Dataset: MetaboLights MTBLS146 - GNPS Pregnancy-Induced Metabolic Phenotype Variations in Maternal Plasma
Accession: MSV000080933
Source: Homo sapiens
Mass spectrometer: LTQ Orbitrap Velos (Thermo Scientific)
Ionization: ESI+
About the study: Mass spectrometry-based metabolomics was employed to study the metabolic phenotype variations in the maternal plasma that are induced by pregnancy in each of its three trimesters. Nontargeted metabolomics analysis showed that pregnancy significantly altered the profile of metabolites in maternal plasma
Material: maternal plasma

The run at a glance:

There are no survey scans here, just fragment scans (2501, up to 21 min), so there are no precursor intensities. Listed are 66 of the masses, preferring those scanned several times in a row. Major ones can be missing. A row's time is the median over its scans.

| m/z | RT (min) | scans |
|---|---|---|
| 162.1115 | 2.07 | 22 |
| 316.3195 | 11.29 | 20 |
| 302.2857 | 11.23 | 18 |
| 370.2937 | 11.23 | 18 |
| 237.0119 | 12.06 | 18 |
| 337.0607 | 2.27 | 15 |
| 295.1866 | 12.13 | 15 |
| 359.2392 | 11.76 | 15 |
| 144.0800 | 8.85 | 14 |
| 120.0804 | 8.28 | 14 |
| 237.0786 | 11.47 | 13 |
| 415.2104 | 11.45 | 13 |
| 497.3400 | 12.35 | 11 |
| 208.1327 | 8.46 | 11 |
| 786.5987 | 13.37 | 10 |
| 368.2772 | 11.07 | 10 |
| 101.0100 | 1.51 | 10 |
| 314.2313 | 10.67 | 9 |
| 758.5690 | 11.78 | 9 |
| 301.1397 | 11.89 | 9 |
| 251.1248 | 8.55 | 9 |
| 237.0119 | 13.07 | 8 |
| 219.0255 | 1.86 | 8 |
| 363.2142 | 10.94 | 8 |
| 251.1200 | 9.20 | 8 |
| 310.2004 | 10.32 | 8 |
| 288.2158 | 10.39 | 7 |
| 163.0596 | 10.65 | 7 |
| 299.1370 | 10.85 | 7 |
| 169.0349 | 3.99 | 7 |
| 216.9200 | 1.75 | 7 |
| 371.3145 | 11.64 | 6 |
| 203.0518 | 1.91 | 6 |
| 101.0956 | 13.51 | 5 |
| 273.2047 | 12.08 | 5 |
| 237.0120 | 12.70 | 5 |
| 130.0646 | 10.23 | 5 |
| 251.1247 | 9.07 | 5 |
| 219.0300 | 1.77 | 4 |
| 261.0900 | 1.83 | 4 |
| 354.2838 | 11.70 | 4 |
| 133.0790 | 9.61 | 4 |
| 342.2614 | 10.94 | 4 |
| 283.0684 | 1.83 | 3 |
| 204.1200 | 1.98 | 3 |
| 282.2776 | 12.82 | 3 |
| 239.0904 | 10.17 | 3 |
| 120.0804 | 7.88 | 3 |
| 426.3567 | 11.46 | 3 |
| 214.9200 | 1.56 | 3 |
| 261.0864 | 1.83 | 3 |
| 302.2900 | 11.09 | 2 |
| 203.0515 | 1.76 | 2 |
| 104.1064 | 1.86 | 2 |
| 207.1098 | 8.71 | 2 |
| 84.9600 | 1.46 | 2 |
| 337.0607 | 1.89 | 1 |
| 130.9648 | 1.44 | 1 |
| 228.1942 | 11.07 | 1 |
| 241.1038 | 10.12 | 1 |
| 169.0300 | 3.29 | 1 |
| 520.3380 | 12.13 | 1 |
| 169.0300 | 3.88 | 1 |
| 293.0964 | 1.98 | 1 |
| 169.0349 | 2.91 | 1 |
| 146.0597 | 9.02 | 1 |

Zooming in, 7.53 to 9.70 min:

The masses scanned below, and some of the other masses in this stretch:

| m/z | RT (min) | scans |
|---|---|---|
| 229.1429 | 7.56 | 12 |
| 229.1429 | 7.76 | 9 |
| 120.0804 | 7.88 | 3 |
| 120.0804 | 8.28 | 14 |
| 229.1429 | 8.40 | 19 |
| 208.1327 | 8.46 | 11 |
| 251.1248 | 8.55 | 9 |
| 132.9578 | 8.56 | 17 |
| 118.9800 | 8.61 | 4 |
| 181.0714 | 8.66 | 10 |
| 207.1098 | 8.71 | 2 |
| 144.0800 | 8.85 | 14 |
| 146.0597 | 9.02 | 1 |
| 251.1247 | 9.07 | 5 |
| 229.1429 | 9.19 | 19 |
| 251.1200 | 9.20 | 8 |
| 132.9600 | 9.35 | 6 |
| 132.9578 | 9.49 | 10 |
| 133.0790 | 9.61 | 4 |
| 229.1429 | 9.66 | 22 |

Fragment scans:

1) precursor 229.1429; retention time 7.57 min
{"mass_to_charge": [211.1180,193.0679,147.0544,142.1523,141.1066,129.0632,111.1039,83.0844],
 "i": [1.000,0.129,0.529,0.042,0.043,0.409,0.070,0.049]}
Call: Composition C12H21O4+; not identified further. This scan alone may not settle the call. Much of the strong signal is not assigned to this ion.

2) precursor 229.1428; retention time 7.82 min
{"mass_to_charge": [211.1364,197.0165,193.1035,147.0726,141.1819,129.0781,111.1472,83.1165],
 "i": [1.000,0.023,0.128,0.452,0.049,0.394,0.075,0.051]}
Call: Tentative composition C12H21O4+. This scan alone may not settle the call. Much of the strong signal is not assigned to this ion.

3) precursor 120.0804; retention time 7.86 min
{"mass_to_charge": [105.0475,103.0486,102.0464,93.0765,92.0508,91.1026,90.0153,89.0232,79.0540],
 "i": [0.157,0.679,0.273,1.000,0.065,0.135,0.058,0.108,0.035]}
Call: Tentative composition C8H10N+. This scan alone may not settle the call. Much of the strong signal is not assigned to this ion.

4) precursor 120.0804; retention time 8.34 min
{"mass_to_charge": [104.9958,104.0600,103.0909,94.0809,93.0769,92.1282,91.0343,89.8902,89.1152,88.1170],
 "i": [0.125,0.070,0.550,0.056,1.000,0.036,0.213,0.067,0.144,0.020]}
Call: Tentative composition C8H10N+. This scan alone may not settle the call. Much of the strong signal is not assigned to this ion.

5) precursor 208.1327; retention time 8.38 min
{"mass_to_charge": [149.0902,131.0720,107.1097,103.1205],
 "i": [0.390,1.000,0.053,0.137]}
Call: Tentative composition C12H18NO2+. This scan alone may not settle the call. Confidence 0.80.

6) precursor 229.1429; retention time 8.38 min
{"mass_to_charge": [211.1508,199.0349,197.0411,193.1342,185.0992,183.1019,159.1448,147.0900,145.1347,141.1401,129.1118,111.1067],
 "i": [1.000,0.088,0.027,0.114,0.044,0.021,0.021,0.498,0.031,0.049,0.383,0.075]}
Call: Tentative composition C12H21O4+. This scan alone may not settle the call. Much of the strong signal is not assigned to this ion.

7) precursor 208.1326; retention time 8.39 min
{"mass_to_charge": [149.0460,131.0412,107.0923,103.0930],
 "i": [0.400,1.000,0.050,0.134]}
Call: Tentative composition C12H18NO2+. This scan alone may not settle the call. Much of the strong signal is not assigned to this ion.

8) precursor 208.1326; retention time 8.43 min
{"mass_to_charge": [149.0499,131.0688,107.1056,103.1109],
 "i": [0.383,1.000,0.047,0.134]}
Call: Tentative composition C12H18NO2+. This scan alone may not settle the call. Much of the strong signal is not assigned to this ion.

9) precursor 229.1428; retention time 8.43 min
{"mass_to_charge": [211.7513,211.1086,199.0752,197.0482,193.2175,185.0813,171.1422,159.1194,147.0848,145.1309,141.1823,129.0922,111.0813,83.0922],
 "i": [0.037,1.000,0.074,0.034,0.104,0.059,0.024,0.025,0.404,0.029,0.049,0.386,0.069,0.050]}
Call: Tentative composition C12H21O4+. This scan alone may not settle the call. Much of the strong signal is not assigned to this ion.

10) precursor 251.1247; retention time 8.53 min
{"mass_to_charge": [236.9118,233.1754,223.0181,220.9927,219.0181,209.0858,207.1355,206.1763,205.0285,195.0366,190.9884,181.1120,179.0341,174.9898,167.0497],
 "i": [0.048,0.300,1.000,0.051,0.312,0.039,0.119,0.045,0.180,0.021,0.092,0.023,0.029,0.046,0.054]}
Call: Tentative composition C12H20NaO4+. This ion alone may not settle the call. Much of the strong signal is not assigned to this ion.

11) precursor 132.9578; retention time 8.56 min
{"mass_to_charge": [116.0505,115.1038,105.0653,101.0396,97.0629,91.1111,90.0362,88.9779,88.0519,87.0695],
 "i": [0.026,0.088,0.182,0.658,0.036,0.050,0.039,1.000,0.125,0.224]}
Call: Reads as inorganic or metal-containing ion. This scan alone may not settle the call. Confidence 0.72.

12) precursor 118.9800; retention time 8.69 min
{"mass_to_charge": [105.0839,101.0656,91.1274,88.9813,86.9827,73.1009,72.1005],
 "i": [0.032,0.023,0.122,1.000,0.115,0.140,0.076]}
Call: Reads as inorganic or metal-containing ion. This scan alone may not settle the call. Confidence 0.78.

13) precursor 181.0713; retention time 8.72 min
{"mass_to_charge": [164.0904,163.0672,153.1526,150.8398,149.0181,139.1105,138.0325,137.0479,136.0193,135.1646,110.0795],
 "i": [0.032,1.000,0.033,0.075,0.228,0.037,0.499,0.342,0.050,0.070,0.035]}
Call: Composition C7H9N4O2+; not identified further. This scan alone may not settle the call. Much of the strong signal is not assigned to this ion.

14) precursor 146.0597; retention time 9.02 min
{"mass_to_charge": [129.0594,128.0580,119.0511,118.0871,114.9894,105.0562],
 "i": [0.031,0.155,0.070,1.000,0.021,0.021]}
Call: Tentative composition C9H8NO+. This scan alone may not settle the call. Much of the strong signal is not assigned to this ion.

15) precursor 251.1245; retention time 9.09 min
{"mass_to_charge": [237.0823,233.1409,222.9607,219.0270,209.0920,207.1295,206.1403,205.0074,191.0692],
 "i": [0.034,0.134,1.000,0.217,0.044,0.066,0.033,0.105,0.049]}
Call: Tentative composition C12H20NaO4+. This ion alone may not settle the call. Much of the strong signal is not assigned to this ion.

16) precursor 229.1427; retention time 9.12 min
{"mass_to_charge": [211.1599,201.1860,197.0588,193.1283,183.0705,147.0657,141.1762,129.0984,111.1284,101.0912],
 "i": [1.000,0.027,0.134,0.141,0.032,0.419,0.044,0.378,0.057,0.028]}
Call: Tentative composition C12H21O4+. This scan alone may not settle the call. Much of the strong signal is not assigned to this ion.

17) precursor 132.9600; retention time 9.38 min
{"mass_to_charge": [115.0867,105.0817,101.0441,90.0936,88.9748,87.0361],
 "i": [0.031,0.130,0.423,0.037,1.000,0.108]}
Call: Reads as inorganic or metal-containing ion. This scan alone may not settle the call. Confidence 0.78.

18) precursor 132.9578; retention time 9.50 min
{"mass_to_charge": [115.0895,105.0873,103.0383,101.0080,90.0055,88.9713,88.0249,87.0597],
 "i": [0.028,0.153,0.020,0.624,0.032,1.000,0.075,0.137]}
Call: Reads as inorganic or metal-containing ion. This scan alone may not settle the call. Confidence 0.69.

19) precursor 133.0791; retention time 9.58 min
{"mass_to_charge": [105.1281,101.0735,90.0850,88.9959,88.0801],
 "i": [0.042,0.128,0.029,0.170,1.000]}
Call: Tentative composition C5H13N2S+. This scan alone may not settle the call. Much of the strong signal is not assigned to this ion.

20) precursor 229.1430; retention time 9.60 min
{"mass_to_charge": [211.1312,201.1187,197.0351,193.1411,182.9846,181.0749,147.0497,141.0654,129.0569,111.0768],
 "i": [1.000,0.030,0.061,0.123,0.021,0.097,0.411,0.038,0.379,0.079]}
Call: Tentative composition C12H21O4+. This scan alone may not settle the call. Confidence 0.65.
Peak formulas, by exact mass: 211.1312 = C12H19O3+ (loss of H2O)

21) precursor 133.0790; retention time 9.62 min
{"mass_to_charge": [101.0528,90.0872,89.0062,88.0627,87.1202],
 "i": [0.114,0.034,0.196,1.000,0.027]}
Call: Tentative composition C5H13N2S+. This scan alone may not settle the call. Much of the strong signal is not assigned to this ion.

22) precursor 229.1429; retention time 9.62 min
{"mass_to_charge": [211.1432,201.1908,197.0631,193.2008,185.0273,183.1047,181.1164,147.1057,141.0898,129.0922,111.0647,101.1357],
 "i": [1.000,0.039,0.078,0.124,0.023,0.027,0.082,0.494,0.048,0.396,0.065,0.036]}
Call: Tentative composition C12H21O4+. This scan alone may not settle the call. Much of the strong signal is not assigned to this ion.

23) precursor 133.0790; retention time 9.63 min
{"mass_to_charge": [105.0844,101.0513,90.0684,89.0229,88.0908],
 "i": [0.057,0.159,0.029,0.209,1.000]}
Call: Tentative composition C5H13N2S+. This scan alone may not settle the call. Much of the strong signal is not assigned to this ion.

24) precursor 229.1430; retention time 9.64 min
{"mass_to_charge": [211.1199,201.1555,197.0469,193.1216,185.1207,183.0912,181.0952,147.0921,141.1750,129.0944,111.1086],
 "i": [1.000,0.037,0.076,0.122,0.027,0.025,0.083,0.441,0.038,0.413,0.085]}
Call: Tentative composition C12H21O4+. This scan alone may not settle the call. Much of the strong signal is not assigned to this ion.

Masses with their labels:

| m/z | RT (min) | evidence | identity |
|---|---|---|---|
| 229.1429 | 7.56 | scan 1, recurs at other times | probably C12H21O4+ (the spectrum may be mixed) (perhaps background, or a peak's tail) |
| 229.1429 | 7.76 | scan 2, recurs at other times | tentatively C12H21O4+ (the spectrum may be mixed) (perhaps background, or a peak's tail) |
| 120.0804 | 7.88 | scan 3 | tentatively C8H10N+ (the spectrum may be mixed) |
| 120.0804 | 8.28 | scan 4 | tentatively C8H10N+ (the spectrum may be mixed) |
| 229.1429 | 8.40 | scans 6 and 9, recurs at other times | tentatively C12H21O4+ (the spectrum may be mixed) (perhaps background, or a peak's tail) |
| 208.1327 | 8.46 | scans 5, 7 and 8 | tentatively C12H18NO2+ |
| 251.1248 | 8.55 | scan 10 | tentatively C12H20NaO4+ (the spectrum may be mixed) |
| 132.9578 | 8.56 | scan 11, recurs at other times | probably an inorganic or metal-containing ion (perhaps background, or a peak's tail) |
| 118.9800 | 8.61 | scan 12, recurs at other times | probably an inorganic or metal-containing ion (perhaps background, or a peak's tail) |
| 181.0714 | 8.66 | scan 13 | probably C7H9N4O2+ (the spectrum may be mixed) |
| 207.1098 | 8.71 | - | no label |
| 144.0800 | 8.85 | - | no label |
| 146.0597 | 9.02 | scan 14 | tentatively C9H8NO+ (the spectrum may be mixed) |
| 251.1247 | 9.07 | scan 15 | tentatively C12H20NaO4+ (the spectrum may be mixed) |
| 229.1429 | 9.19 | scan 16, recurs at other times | tentatively C12H21O4+ (the spectrum may be mixed) (perhaps background, or a peak's tail) |
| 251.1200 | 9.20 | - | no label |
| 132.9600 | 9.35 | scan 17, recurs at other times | probably an inorganic or metal-containing ion (perhaps background, or a peak's tail) |
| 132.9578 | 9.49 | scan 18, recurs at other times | probably an inorganic or metal-containing ion (perhaps background, or a peak's tail) |
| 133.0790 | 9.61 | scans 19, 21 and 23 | tentatively C5H13N2S+ (the spectrum may be mixed) |
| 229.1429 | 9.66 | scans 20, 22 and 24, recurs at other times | tentatively C12H21O4+ (perhaps background, or a peak's tail) |